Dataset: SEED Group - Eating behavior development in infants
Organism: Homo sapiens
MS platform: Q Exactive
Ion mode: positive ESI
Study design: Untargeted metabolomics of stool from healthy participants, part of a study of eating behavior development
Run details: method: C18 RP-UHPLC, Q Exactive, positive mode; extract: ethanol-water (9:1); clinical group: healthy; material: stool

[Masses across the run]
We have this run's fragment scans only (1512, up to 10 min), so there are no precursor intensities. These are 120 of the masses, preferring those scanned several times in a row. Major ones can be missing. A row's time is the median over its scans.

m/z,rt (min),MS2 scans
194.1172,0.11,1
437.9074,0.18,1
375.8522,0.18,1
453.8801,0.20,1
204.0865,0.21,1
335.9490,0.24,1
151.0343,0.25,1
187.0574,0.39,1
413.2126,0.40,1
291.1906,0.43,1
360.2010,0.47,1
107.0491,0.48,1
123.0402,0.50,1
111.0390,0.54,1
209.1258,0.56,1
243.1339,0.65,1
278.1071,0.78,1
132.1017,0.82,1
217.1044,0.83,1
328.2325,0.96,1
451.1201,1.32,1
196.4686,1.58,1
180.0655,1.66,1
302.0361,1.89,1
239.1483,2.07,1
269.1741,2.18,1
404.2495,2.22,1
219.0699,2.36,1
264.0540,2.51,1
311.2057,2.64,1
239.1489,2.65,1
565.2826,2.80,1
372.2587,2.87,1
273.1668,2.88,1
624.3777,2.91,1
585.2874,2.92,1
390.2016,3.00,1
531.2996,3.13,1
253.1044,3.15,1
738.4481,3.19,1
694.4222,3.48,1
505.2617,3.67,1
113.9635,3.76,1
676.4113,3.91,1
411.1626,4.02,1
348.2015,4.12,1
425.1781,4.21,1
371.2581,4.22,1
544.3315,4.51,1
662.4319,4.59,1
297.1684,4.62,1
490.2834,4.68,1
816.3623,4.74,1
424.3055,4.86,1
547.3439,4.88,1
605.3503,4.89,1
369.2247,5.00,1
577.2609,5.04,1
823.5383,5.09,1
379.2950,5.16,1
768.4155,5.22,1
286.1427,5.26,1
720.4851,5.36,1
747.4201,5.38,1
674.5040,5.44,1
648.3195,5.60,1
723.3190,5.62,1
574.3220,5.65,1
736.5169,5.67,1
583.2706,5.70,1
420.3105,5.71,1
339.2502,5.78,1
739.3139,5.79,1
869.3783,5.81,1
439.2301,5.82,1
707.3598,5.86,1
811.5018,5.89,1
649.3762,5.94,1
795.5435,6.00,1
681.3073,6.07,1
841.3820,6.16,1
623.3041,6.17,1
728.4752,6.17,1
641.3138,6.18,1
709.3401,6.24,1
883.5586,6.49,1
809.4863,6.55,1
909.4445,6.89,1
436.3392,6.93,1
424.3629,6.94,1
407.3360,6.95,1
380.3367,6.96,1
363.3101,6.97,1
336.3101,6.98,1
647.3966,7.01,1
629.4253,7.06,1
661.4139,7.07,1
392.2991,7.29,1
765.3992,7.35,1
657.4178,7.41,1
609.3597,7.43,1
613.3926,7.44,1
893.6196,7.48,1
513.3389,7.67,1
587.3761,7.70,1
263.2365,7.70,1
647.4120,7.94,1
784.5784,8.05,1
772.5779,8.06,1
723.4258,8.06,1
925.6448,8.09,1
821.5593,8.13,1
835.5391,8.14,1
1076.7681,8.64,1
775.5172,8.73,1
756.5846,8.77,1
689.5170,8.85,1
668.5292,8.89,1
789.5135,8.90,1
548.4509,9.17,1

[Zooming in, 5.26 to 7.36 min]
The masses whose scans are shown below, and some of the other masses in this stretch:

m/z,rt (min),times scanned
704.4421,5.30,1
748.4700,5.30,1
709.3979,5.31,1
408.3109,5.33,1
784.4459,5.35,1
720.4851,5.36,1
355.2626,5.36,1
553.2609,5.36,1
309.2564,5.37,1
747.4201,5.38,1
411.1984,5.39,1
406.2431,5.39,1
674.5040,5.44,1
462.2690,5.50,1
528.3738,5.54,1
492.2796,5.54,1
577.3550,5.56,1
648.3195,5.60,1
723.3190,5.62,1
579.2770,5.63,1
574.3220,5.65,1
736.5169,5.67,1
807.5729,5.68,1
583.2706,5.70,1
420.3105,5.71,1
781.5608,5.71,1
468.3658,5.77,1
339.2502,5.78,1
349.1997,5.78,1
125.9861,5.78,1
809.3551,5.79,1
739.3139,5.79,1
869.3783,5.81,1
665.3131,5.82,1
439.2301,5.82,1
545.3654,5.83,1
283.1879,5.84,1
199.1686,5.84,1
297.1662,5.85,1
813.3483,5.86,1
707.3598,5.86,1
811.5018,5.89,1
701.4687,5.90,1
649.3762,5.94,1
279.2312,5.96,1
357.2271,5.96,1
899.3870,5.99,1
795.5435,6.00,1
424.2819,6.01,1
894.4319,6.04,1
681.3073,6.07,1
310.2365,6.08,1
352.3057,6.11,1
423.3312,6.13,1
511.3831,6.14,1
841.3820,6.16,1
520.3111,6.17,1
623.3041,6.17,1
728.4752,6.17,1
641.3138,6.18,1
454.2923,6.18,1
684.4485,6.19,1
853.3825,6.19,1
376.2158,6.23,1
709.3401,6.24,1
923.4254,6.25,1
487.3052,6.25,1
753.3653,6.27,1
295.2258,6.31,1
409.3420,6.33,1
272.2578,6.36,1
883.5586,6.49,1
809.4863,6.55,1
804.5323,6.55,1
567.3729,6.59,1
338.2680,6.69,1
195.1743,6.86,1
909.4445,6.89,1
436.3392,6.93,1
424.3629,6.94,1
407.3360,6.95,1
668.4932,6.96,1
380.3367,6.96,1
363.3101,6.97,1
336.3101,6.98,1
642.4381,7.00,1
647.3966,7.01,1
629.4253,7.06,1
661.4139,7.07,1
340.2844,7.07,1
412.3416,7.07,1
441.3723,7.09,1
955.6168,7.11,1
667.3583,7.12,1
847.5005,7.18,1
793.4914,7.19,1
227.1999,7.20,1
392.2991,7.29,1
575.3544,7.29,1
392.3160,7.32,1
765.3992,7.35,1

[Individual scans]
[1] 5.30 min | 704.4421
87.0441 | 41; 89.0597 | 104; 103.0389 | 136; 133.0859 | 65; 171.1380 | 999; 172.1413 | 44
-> [M+NH4]+ of C32H62O15; best candidate, uncertain: CCCCCCCC(=O)OCCOCCOCCOCCOCCOCCOCCOCCOCCOCCOCCOCC(=O)O. Estimated probability 0.54. Class: Carboxylic acids and derivatives.
Fragment ions: 87.0441 = C4H7O2+; 89.0597 = C4H9O2+; 103.0389 = C4H7O3+; 171.1380 = C10H19O2+
Structure candidates for C32H62O15 [M+NH4]+, most likely first: 0.54 CCCCCCCC(=O)OCCOCCOCCOCCOCCOCCOCCOCCOCCOCCOCCOCC(=O)O; 0.03 CCCCCCCC(=O)OCCOC(=O)COCCOCCOCCOCCOCCOCCOCCOCCOCCOCCO (in silico); 0.43 not listed

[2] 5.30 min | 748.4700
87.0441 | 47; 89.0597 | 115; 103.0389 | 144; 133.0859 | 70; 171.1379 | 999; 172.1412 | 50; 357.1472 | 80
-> C34H70NO16+; most likely C34H66O16 as [M+NH4]+. No structure assigned. Estimated probability 0.99. Class: Carboxylic acids and derivatives.
Fragment ions: 87.0441 = C4H7O2+; 89.0597 = C4H9O2+; 103.0389 = C4H7O3+; 171.1379 = C10H19O2+; 357.1472 = C24H21O3+
Structure candidates for C34H66O16 [M+NH4]+, most likely first: 0.46 CCCCCCCC(=O)OCCOCCOCCOCCOCCOCCOCCOCCOCCOCCOCCOCCOCC(=O)O; 0.54 not listed

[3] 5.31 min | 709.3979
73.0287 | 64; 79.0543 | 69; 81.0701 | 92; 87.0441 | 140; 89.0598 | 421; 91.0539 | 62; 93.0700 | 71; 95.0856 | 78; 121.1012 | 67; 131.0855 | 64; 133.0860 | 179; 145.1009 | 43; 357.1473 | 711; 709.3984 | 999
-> Elutes with scan 1, and together they fit one molecule, C32H62O15, as [M+NH4]+ there and [M+Na]+ here. The ion is then C32H62NaO15+.
Fragment ions: 73.0287 = C3H5O2+; 79.0543 = C6H7+; 81.0701 = C6H9+; 87.0441 = C4H7O2+; 89.0598 = C4H9O2+; 91.0539 = C7H7+; 93.0700 = C7H9+; 95.0856 = C7H11+; 121.1012 = C9H13+; 131.0855 = C10H11+; 145.1009 = C11H13+; 709.3984 = precursor

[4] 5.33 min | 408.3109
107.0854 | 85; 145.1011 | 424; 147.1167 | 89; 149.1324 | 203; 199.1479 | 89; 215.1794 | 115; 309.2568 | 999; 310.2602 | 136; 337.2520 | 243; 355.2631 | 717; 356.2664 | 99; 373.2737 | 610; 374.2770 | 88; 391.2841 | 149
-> C24H38O4, [M+NH4]+: 12-Ketolithocholic acid or an isomer (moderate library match). CC(CCC(=O)O)C1CCC2C3CCC4CC(O)CCC4(C)C3CC(=O)C12C. (Lipids and lipid-like molecules > Steroids and steroid derivatives).
Fragment ions: 107.0854 = C8H11+; 145.1011 = C11H13+; 147.1167 = C11H15+; 149.1324 = C11H17+; 199.1479 = C15H19+; 215.1794 = C16H23+; 309.2568 = C23H33+; 337.2520 = C24H33O+; 355.2631 = C24H35O2+; 373.2737 = C24H37O3+; 391.2841 = C24H39O4+

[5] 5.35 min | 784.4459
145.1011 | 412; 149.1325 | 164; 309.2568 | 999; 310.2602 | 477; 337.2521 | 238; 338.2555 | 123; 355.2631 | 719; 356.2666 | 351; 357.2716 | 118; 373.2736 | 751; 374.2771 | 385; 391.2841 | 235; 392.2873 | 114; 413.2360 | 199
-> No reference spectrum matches. Formula: undetermined. Low-mass fragments fit 149.1325 C11H17+, 145.1011 C11H13+.

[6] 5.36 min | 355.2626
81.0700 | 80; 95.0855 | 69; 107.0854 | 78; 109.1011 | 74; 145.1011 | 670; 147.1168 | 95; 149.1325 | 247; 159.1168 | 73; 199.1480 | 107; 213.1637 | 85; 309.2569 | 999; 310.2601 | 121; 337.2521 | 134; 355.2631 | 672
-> Appears at about the same time as scan 4, and together they fit one molecule, C24H38O4, as [M+NH4]+ there and [M+H-2H2O]+ here. The ion is then C24H35O2+.
Fragment ions: 81.0700 = C6H9+; 95.0855 = C7H11+; 107.0854 = C8H11+; 109.1011 = C8H13+; 145.1011 = C11H13+; 147.1168 = C11H15+; 149.1325 = C11H17+; 159.1168 = C12H15+; 199.1480 = C15H19+; 213.1637 = C16H21+; 309.2569 = C23H33+; 337.2521 = C24H33O+; 355.2631 = precursor

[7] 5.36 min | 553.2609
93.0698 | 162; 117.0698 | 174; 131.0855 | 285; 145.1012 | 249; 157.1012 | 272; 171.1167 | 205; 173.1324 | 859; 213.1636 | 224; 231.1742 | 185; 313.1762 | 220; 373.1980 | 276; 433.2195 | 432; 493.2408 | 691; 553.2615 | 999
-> C26H42NaO11+; most likely C26H42O11 as [M+Na]+. No structure assigned. Estimated probability 0.93.
Fragment ions: 93.0698 = C7H9+; 117.0698 = C9H9+; 131.0855 = C10H11+; 145.1012 = C11H13+; 157.1012 = C12H13+; 171.1167 = C13H15+; 173.1324 = C13H17+; 213.1636 = C16H21+; 231.1742 = C16H23O+; 313.1762 = C18H26NaO3+; 373.1980 = C20H30NaO5+; 433.2195 = C22H34NaO7+; 493.2408 = C24H38NaO9+; 553.2615 = precursor

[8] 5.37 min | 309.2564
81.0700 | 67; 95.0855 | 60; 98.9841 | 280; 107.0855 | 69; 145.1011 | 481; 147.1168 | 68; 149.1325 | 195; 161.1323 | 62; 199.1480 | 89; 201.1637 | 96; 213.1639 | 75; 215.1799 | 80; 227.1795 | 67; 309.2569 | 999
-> Ion formula C23H33+; adduct and structure open. Possibly formed in the source. Estimated probability 0.98.
Fragment ions: 81.0700 = C6H9+; 95.0855 = C7H11+; 107.0855 = C8H11+; 145.1011 = C11H13+; 147.1168 = C11H15+; 149.1325 = C11H17+; 161.1323 = C12H17+; 199.1480 = C15H19+; 201.1637 = C15H21+; 213.1639 = C16H21+; 215.1799 = C16H23+; 227.1795 = C17H23+; 309.2569 = precursor

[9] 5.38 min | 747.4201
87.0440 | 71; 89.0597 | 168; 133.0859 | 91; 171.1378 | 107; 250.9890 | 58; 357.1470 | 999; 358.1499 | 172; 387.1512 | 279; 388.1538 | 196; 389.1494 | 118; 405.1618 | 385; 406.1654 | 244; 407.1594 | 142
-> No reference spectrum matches. Formula: undetermined. Low-mass fragments fit 89.0597 C4H9O2+, 87.0440 C4H7O2+.

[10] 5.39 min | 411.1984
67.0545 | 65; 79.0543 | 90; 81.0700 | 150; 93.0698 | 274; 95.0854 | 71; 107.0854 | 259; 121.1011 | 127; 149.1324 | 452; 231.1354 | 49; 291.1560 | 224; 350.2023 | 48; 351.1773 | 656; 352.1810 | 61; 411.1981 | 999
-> C19H32NaO8+; most likely C19H32O8 as [M+Na]+. No structure assigned. Estimated probability 0.99. Class: Carboxylic acids and derivatives.
Fragment ions: 67.0545 = C5H7+; 79.0543 = C6H7+; 81.0700 = C6H9+; 93.0698 = C7H9+; 95.0854 = C7H11+; 107.0854 = C8H11+; 121.1011 = C9H13+; 149.1324 = C11H17+; 231.1354 = C13H20NaO2+; 291.1560 = C15H24NaO4+; 351.1773 = C17H28NaO6+; 411.1981 = precursor

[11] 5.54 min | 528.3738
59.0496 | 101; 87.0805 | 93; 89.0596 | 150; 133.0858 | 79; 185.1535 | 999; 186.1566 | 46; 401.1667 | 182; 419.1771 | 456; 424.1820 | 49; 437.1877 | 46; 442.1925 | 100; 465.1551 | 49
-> C25H54NO10+; most likely C25H50O10 as [M+NH4]+. No structure assigned. Estimated probability 0.99.
Fragment ions: 59.0496 = C3H7O+; 87.0805 = C5H11O+; 89.0596 = C4H9O2+; 185.1535 = C11H21O2+
Structure candidates for C25H50O10 [M+NH4]+, most likely first: 0.44 CCCCCCCCC(=O)OCCOCCOCCOCCOCCOCCOCCOCCO; 0.56 not listed

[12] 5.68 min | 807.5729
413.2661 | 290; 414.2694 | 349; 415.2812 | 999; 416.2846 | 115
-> Ion formula C48H80NaO8+; adduct and structure open. Estimated probability 1.00. Class: Steroids and steroid derivatives.
Fragment ions: 413.2661 = C24H38NaO4+; 415.2812 = C24H40NaO4+

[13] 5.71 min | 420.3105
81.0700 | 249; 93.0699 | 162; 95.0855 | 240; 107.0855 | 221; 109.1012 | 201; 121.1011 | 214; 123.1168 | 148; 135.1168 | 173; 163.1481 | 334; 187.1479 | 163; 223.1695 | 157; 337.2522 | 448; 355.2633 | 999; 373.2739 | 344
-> Tentative composition C25H42NO4+. Another ion of the same compound would help confirm this. Estimated probability 0.79.
Fragment ions: 81.0700 = C6H9+; 93.0699 = C7H9+; 95.0855 = C7H11+; 107.0855 = C8H11+; 109.1012 = C8H13+; 121.1011 = C9H13+; 123.1168 = C9H15+; 135.1168 = C10H15+; 163.1481 = C12H19+; 187.1479 = C14H19+; 223.1695 = C14H23O2+; 337.2522 = C24H33O+; 355.2633 = C24H35O2+; 373.2739 = C24H37O3+

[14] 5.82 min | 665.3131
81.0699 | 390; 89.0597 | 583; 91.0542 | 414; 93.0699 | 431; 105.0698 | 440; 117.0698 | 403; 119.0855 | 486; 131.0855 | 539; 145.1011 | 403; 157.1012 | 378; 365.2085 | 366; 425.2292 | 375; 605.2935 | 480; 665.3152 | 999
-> C32H50NaO13+; most likely C32H50O13 as [M+Na]+. No structure assigned. Another ion of the same compound would help confirm this. Estimated probability 0.77.
Fragment ions: 81.0699 = C6H9+; 89.0597 = C4H9O2+; 91.0542 = C7H7+; 93.0699 = C7H9+; 105.0698 = C8H9+; 117.0698 = C9H9+; 119.0855 = C9H11+; 131.0855 = C10H11+; 145.1011 = C11H13+; 157.1012 = C12H13+; 365.2085 = C22H30NaO3+; 425.2292 = C24H34NaO5+; 605.2935 = C30H46NaO11+; 665.3152 = precursor

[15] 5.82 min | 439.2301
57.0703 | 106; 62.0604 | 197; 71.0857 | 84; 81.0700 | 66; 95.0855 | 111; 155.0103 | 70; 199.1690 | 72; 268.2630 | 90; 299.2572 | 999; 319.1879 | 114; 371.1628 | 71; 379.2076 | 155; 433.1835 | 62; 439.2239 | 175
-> C21H36NaO8+; most likely C21H36O8 as [M+Na]+. No structure assigned. A better scan would help confirm this. Estimated probability 0.89.
Fragment ions: 57.0703 = C4H9+; 71.0857 = C5H11+; 81.0700 = C6H9+; 95.0855 = C7H11+; 199.1690 = C12H23O2+; 299.2572 = C18H35O3+; 319.1879 = C17H28NaO4+; 379.2076 = C19H32NaO6+

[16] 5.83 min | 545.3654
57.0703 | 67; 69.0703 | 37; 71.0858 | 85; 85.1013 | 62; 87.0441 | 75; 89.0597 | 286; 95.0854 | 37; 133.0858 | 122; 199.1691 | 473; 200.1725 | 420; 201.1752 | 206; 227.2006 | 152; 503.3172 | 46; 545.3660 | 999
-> Tentative composition C27H54NaO9+. Estimated probability 0.56.
Fragment ions: 57.0703 = C4H9+; 69.0703 = C5H9+; 71.0858 = C5H11+; 85.1013 = C6H13+; 87.0441 = C4H7O2+; 89.0597 = C4H9O2+; 95.0854 = C7H11+; 199.1691 = C12H23O2+; 227.2006 = C14H27O2+; 503.3172 = C24H48NaO9+; 545.3660 = precursor
Structure candidates for C27H54O9 [M+Na]+, most likely first: 0.29 CCCCCCCCCC(=O)OCCOCCOCCOCCOCCOCCOCCOC(C)C; 0.09 CCCCCCCCCCCC(=O)OCCOCCOCCOCCOCCOCCOCCOC; 0.04 heptacos-1-ene-4,6,8,10,12,14,16,18,24-nonol, C=CCC(O)CC(O)CC(O)CC(O)CC(O)CC(O)CC(O)CC(O)CCCCCC(O)CCC; 0.58 not listed

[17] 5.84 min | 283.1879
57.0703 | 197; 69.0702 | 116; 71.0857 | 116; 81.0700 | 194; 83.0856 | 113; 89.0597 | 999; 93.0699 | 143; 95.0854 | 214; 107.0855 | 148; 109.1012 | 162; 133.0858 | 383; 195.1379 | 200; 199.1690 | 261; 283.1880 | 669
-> C14H28NaO4+; most likely C14H28O4 as [M+Na]+. No structure assigned. Estimated probability 0.78.
Fragment ions: 57.0703 = C4H9+; 69.0702 = C5H9+; 71.0857 = C5H11+; 81.0700 = C6H9+; 83.0856 = C6H11+; 93.0699 = C7H9+; 95.0854 = C7H11+; 107.0855 = C8H11+; 109.1012 = C8H13+; 195.1379 = C12H19O2+; 199.1690 = C12H23O2+; 283.1880 = precursor

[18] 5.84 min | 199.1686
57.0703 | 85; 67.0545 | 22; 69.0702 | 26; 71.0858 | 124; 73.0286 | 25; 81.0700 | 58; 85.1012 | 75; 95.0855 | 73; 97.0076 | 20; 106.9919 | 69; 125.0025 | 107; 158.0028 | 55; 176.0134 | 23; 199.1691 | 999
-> Tentative composition C12H23O2+. Estimated probability 0.83.
Fragment ions: 57.0703 = C4H9+; 67.0545 = C5H7+; 69.0702 = C5H9+; 71.0858 = C5H11+; 73.0286 = C3H5O2+; 81.0700 = C6H9+; 85.1012 = C6H13+; 95.0855 = C7H11+; 199.1691 = precursor

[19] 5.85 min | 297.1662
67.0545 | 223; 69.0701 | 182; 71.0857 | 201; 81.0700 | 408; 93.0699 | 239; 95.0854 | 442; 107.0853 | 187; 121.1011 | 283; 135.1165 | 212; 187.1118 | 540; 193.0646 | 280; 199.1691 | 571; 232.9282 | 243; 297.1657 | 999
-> Likely inorganic or metal-containing ion. A better scan would help confirm this. Estimated probability 0.78.

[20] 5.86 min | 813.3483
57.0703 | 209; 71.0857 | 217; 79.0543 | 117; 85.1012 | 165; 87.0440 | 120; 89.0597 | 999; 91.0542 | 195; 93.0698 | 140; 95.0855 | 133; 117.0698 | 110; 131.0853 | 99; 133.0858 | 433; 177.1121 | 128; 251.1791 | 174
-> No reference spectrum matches. Formula: undetermined. Low-mass fragments fit 131.0853 C10H11+, 117.0698 C9H9+, 95.0855 C7H11+, 93.0698 C7H9+, 91.0542 C7H7+, 89.0597 C4H9O2+, 87.0440 C4H7O2+, 85.1012 C6H13+, 79.0543 C6H7+, 71.0857 C5H11+, 57.0703 C4H9+.

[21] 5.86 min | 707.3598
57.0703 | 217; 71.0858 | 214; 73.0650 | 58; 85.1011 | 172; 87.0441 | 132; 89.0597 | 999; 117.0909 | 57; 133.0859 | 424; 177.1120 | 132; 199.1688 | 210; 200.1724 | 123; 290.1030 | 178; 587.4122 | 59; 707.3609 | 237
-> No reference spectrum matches. Ranked ion formulas (unconfirmed): C32H55N2O15+ 0.16. Low-mass fragments fit 117.0909 C6H13O2+, 89.0597 C4H9O2+, 87.0441 C4H7O2+, 85.1011 C6H13+, 73.0650 C4H9O+, 71.0858 C5H11+, 57.0703 C4H9+.

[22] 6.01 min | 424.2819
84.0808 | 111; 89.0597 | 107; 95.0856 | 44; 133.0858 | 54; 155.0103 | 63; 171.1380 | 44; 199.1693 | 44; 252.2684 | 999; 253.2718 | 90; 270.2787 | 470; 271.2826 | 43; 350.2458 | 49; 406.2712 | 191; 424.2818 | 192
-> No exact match. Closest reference: LPE O-16:1 ([M+H]+ 438.2979), shifted by -14.0157 (-CH2). Likely C20H42NO6P, observed as [M+H]+. Likely change: one CH2 fewer (demethylated form or lower homolog). Treat the relationship as a lead only.
Fragment ions: 84.0808 = C5H10N+; 89.0597 = C4H9O2+; 95.0856 = C7H11+; 155.0103 = C3H8O5P+; 252.2684 = C17H34N+; 270.2787 = C17H36NO+; 350.2458 = C17H37NO4P+; 406.2712 = C20H41NO5P+; 424.2818 = precursor

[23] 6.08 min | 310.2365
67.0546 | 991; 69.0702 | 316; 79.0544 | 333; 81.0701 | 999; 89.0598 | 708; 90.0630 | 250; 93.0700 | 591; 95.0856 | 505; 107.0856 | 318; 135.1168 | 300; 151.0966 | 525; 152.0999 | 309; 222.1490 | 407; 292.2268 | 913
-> Ion formula C18H32NO3+; adduct and structure open. Estimated probability 0.99.
Fragment ions: 67.0546 = C5H7+; 69.0702 = C5H9+; 79.0544 = C6H7+; 81.0701 = C6H9+; 93.0700 = C7H9+; 95.0856 = C7H11+; 107.0856 = C8H11+; 135.1168 = C10H15+; 222.1490 = C13H20NO2+; 292.2268 = C18H30NO2+

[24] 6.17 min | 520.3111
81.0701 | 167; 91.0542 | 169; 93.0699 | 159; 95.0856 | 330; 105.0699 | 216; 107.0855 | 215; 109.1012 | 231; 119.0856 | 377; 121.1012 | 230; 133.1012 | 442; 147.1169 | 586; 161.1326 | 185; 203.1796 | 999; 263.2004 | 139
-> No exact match. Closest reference: a known compound, CC(=CCC(COC1OC(CO)C(O)C(O)C1O)C(C)C(=O)O)CC1CC(C)C(=O)O1 ([M+NH4]+ 464.2490), shifted by +56.0626 (+C4H8). Ion C25H46NO10+, neutral C25H42O10. The link is tentative.
Fragment ions: 81.0701 = C6H9+; 91.0542 = C7H7+; 93.0699 = C7H9+; 95.0856 = C7H11+; 105.0699 = C8H9+; 107.0855 = C8H11+; 109.1012 = C8H13+; 119.0856 = C9H11+; 121.1012 = C9H13+; 147.1169 = C11H15+; 161.1326 = C12H17+; 203.1796 = C15H23+

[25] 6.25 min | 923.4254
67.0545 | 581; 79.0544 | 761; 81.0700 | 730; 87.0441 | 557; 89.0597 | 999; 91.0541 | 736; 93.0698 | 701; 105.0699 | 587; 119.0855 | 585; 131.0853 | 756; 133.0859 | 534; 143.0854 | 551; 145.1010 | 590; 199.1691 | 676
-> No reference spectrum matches. Formula: undetermined. Low-mass fragments fit 145.1010 C11H13+, 143.0854 C11H11+, 131.0853 C10H11+, 119.0855 C9H11+, 105.0699 C8H9+, 93.0698 C7H9+, 91.0541 C7H7+, 89.0597 C4H9O2+, 87.0441 C4H7O2+, 81.0700 C6H9+, 79.0544 C6H7+, 67.0545 C5H7+.

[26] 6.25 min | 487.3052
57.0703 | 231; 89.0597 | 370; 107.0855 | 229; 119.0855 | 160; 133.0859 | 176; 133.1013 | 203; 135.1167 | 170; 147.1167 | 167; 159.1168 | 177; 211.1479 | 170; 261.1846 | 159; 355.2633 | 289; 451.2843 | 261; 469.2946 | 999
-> Ion formula C29H43O6+; adduct and structure open. Estimated probability 0.98. Class: Steroids and steroid derivatives.
Fragment ions: 57.0703 = C4H9+; 107.0855 = C8H11+; 119.0855 = C9H11+; 135.1167 = C10H15+; 147.1167 = C11H15+; 159.1168 = C12H15+; 211.1479 = C16H19+; 261.1846 = C17H25O2+; 355.2633 = C24H35O2+; 451.2843 = C29H39O4+; 469.2946 = C29H41O5+

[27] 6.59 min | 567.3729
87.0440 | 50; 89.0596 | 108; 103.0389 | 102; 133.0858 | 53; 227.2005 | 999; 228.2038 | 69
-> [M+H]+ of C28H54O11; a weak lead is CCCCCCCCCCCC(=O)OCCOCCOCCOCCOCCOCCOCCOCC(=O)O or something close to it. Estimated probability 0.66.
Fragment ions: 87.0440 = C4H7O2+; 89.0596 = C4H9O2+; 103.0389 = C4H7O3+; 227.2005 = C14H27O2+

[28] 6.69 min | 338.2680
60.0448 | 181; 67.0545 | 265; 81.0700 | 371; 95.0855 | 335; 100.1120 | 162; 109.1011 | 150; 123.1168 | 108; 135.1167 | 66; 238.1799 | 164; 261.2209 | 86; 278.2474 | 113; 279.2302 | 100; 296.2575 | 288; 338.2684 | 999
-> Ion formula C20H36NO3+; adduct and structure open. Estimated probability 1.00.
Fragment ions: 60.0448 = C2H6NO+; 67.0545 = C5H7+; 81.0700 = C6H9+; 95.0855 = C7H11+; 100.1120 = C6H14N+; 109.1011 = C8H13+; 123.1168 = C9H15+; 135.1167 = C10H15+; 238.1799 = C14H24NO2+; 261.2209 = C18H29O+; 278.2474 = C18H32NO+; 296.2575 = C18H34NO2+; 338.2684 = precursor

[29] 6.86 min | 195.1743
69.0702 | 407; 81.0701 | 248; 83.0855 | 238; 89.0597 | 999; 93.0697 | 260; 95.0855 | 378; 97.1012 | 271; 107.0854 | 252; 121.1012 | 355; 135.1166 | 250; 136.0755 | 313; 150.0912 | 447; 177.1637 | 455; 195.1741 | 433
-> Ion formula C13H23O+; adduct and structure open. Estimated probability 0.96.
Fragment ions: 69.0702 = C5H9+; 81.0701 = C6H9+; 83.0855 = C6H11+; 93.0697 = C7H9+; 95.0855 = C7H11+; 97.1012 = C7H13+; 107.0854 = C8H11+; 121.1012 = C9H13+; 135.1166 = C10H15+; 177.1637 = C13H21+; 195.1741 = precursor

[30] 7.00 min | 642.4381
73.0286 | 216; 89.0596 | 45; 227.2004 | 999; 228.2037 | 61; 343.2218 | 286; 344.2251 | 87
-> C31H64NO12+; most likely C31H60O12 as [M+NH4]+. No structure assigned. Estimated probability 0.97. Class: Carboxylic acids and derivatives.
Fragment ions: 73.0286 = C3H5O2+; 89.0596 = C4H9O2+; 227.2004 = C14H27O2+
Structure candidates for C31H60O12 [M+NH4]+, most likely first: 0.49 CCCCCCCCCCCC(=O)OCCOCCOCCOCCOCCOCCOCCOCCOCCC(=O)O; 0.25 CCCCCCCCCCCC(=O)OCCOCCOCCOCCOCCOCCOCCOCCOCC(=O)OC; 0.26 not listed

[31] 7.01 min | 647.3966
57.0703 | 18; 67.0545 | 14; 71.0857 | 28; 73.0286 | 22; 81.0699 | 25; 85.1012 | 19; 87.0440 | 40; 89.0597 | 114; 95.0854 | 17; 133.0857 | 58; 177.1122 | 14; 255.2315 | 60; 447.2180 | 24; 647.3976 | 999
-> C31H60NaO12+; most likely C31H60O12 as [M+Na]+. No structure assigned. Estimated probability 0.93. Class: Carboxylic acids and derivatives. Another ion of the same compound would help confirm this.
Fragment ions: 57.0703 = C4H9+; 67.0545 = C5H7+; 71.0857 = C5H11+; 73.0286 = C3H5O2+; 81.0699 = C6H9+; 85.1012 = C6H13+; 87.0440 = C4H7O2+; 89.0597 = C4H9O2+; 95.0854 = C7H11+; 177.1122 = C8H17O4+; 255.2315 = C16H31O2+; 447.2180 = C19H36NaO10+; 647.3976 = precursor

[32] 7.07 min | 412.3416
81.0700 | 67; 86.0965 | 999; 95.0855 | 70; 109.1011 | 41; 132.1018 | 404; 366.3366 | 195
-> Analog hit: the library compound | CCCCCCCCCCCCCCC(=O)NC(CC(C)C)C(=O)O | [M+H]+ | delta +56.0262 | +C3H4O. Formula C24H45NO4, [M+H]+. Treat the relationship as a lead only.
Fragment ions: 81.0700 = C6H9+; 86.0965 = C5H12N+; 95.0855 = C7H11+; 109.1011 = C8H13+; 132.1018 = C6H14NO2+; 366.3366 = C23H44NO2+

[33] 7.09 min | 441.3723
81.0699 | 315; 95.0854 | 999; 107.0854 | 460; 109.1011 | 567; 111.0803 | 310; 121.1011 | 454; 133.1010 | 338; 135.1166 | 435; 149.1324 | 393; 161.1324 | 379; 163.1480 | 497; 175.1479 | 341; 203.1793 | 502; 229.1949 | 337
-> Ion formula C30H49O2+; adduct and structure open. Estimated probability 1.00. Class: Prenol lipids.
Fragment ions: 81.0699 = C6H9+; 95.0854 = C7H11+; 107.0854 = C8H11+; 109.1011 = C8H13+; 111.0803 = C7H11O+; 121.1011 = C9H13+; 135.1166 = C10H15+; 149.1324 = C11H17+; 161.1324 = C12H17+; 163.1480 = C12H19+; 175.1479 = C13H19+; 203.1793 = C15H23+; 229.1949 = C17H25+

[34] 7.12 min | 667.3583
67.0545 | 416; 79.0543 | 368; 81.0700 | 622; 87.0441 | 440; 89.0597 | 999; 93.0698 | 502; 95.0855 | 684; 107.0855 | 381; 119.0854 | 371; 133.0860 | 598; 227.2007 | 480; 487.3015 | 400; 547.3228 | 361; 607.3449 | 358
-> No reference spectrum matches. Formula: undetermined. Low-mass fragments fit 119.0854 C9H11+, 107.0855 C8H11+, 95.0855 C7H11+, 93.0698 C7H9+, 89.0597 C4H9O2+, 87.0441 C4H7O2+, 81.0700 C6H9+, 79.0543 C6H7+, 67.0545 C5H7+.

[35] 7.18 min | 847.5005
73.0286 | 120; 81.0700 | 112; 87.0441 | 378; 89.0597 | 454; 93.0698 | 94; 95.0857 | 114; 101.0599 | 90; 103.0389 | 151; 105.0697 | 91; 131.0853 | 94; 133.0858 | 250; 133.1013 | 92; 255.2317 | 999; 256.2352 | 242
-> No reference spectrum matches. Formula: undetermined. Low-mass fragments fit 131.0853 C10H11+, 105.0697 C8H9+, 103.0389 C4H7O3+, 101.0599 C5H9O2+, 95.0857 C7H11+, 93.0698 C7H9+, 89.0597 C4H9O2+, 87.0441 C4H7O2+, 81.0700 C6H9+, 73.0286 C3H5O2+.

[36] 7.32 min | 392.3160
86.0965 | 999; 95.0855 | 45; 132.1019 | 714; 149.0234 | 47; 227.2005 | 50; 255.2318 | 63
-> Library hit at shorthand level: FA 18:3 amide of leucine | C24H41NO3 | [M+H]+. Belongs to N-acyl amide.
Fragment ions: 86.0965 = C5H12N+; 95.0855 = C7H11+; 132.1019 = C6H14NO2+; 149.0234 = C8H5O3+

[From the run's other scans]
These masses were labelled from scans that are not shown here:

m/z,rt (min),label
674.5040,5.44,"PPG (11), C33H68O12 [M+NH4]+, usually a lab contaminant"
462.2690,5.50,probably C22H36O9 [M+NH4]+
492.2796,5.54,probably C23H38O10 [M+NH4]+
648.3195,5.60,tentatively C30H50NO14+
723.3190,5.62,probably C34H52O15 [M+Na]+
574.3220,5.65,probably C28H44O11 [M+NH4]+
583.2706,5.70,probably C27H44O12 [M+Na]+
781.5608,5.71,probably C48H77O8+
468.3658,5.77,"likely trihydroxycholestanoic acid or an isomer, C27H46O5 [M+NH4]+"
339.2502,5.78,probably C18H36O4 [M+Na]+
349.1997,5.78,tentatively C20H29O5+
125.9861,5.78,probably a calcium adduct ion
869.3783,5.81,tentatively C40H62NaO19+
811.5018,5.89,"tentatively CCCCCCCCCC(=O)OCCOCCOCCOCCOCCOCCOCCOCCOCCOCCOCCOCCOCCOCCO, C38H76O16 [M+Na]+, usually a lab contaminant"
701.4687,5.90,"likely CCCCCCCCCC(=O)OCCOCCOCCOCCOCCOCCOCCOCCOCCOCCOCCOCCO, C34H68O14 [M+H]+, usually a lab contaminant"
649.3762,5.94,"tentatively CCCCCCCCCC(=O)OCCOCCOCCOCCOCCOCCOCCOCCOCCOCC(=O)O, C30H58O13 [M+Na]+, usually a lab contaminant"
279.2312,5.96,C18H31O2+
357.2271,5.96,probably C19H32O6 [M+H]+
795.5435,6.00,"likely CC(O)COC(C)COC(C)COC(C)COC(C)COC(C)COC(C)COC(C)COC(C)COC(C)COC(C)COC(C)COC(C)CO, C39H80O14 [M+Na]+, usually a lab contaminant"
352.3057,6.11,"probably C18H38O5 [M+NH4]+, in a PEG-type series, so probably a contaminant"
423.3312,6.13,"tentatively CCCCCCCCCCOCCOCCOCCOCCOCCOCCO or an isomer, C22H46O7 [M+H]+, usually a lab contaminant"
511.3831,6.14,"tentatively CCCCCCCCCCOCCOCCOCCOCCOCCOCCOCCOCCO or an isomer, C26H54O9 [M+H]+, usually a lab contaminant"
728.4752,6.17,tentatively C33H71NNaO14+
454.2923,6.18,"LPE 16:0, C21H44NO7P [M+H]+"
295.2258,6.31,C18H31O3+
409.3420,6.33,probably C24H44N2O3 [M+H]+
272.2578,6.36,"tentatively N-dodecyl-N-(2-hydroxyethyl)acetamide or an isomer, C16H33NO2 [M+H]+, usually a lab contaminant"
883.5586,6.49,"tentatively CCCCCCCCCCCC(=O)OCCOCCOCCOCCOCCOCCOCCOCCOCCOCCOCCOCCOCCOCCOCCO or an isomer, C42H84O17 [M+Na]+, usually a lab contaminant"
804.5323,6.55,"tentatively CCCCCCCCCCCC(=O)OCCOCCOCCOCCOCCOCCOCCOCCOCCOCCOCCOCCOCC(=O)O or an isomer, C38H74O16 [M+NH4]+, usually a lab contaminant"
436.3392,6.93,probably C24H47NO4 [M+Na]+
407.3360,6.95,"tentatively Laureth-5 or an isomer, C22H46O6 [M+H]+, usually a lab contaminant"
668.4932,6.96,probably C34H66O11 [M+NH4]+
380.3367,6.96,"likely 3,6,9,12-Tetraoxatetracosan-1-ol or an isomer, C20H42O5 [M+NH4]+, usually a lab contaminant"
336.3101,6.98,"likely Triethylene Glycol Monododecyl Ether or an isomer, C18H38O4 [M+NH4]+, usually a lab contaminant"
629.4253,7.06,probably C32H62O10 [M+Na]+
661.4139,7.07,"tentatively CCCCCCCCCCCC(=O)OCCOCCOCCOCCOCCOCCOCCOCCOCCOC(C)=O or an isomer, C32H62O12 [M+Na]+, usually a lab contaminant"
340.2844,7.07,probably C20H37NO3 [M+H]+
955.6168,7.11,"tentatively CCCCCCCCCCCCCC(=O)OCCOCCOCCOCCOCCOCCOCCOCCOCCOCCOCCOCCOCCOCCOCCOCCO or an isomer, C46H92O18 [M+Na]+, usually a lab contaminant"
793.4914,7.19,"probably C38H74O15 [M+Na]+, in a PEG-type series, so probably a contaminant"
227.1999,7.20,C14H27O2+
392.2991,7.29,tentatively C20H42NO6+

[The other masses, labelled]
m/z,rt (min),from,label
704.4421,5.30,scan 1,"tentatively CCCCCCCC(=O)OCCOCCOCCOCCOCCOCCOCCOCCOCCOCCOCCOCC(=O)O, C32H62O15 [M+NH4]+, usually a lab contaminant"
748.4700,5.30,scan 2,probably C34H66O16 [M+NH4]+
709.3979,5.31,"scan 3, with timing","probably [M+Na]+ of the molecule that gives 704.4421 (C32H62O15), usually a lab contaminant"
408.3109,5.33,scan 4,"tentatively 12-Ketolithocholic acid or an isomer, C24H38O4 [M+NH4]+"
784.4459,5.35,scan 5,unknown
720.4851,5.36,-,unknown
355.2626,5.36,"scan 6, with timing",probably [M+H-2H2O]+ of the molecule that gives 408.3109 (tentatively 12-Ketolithocholic acid or an isomer)
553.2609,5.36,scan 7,probably C26H42O11 [M+Na]+
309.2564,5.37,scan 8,probably C23H33+
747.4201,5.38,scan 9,unknown
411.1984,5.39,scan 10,probably C19H32O8 [M+Na]+
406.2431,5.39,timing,probably [M+NH4]+ of the molecule that gives 411.1984 (C19H32O8)
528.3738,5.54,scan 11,probably C25H50O10 [M+NH4]+
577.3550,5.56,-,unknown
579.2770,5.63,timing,probably [M+Na]+ of the molecule that gives 574.3220 (C28H44O11)
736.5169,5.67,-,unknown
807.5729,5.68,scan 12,C48H80NaO8+
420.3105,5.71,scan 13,tentatively C25H42NO4+
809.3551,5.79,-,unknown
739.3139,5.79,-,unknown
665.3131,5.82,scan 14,probably C32H50O13 [M+Na]+
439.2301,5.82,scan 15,probably C21H36O8 [M+Na]+
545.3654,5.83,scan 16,tentatively C27H54NaO9+
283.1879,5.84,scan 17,probably C14H28O4 [M+Na]+
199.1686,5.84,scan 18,tentatively C12H23O2+
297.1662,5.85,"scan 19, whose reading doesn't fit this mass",unknown
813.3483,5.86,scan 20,unknown
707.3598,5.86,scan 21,unknown
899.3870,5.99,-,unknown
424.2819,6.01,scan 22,probably C20H42NO6P [M+H]+
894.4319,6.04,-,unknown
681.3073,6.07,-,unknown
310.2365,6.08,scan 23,C18H32NO3+
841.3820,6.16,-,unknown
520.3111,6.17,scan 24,probably C25H42O10 [M+NH4]+
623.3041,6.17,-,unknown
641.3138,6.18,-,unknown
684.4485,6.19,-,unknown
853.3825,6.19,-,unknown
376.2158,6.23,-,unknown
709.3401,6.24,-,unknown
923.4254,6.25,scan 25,unknown
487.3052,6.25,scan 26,C29H43O6+
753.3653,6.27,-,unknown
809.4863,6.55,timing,"probably [M+Na]+ of the molecule that gives 804.5323 (C38H74O16), usually a lab contaminant"
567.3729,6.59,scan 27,"tentatively CCCCCCCCCCCC(=O)OCCOCCOCCOCCOCCOCCOCCOCC(=O)O or an isomer, C28H54O11 [M+H]+, usually a lab contaminant"
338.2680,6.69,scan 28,C20H36NO3+
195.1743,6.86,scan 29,C13H23O+
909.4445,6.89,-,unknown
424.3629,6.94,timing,"probably [M+NH4]+ of the molecule that gives 407.3360 (tentatively Laureth-5 or an isomer), usually a lab contaminant"
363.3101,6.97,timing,"probably [M+H]+ of the molecule that gives 380.3367 (likely 3,6,9,12-Tetraoxatetracosan-1-ol or an isomer), usually a lab contaminant"
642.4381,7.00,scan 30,probably C31H60O12 [M+NH4]+
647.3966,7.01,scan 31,probably C31H60O12 [M+Na]+
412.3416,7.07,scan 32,probably C24H45NO4 [M+H]+
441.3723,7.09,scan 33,C30H49O2+
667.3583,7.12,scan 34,unknown
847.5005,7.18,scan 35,unknown
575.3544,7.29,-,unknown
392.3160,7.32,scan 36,"putatively FA 18:3 amide of leucine, C24H41NO3 [M+H]+"
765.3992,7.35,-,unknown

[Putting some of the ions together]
- At 5.30 min, 2 masses probably come from one molecule, tentatively CCCCCCCC(=O)OCCOCCOCCOCCOCCOCCOCCOCCOCCOCCOCCOCC(=O)O (C32H62O15), usually a lab contaminant: 704.4421 [M+NH4]+ and 709.3979 [M+Na]+.
- At 5.33 min, 2 masses probably come from one molecule, tentatively 12-Ketolithocholic acid or an isomer (C24H38O4): 408.3109 [M+NH4]+ and 355.2626 [M+H-2H2O]+.
- At 5.39 min, 2 masses probably come from one molecule, C19H32O8: 411.1984 [M+Na]+ and 406.2431 [M+NH4]+.
- At 5.65 min, 2 masses probably come from one molecule, C28H44O11: 574.3220 [M+NH4]+ and 579.2770 [M+Na]+.
- At 6.55 min, 2 masses probably come from one molecule, tentatively CCCCCCCCCCCC(=O)OCCOCCOCCOCCOCCOCCOCCOCCOCCOCCOCCOCCOCC(=O)O or an isomer (C38H74O16), usually a lab contaminant: 804.5323 [M+NH4]+ and 809.4863 [M+Na]+.
- At 6.95 min, 2 masses probably come from one molecule, tentatively Laureth-5 or an isomer (C22H46O6), usually a lab contaminant: 407.3360 [M+H]+ and 424.3629 [M+NH4]+.
- At 6.96 min, 2 masses probably come from one molecule, likely 3,6,9,12-Tetraoxatetracosan-1-ol or an isomer (C20H42O5), usually a lab contaminant: 380.3367 [M+NH4]+ and 363.3101 [M+H]+.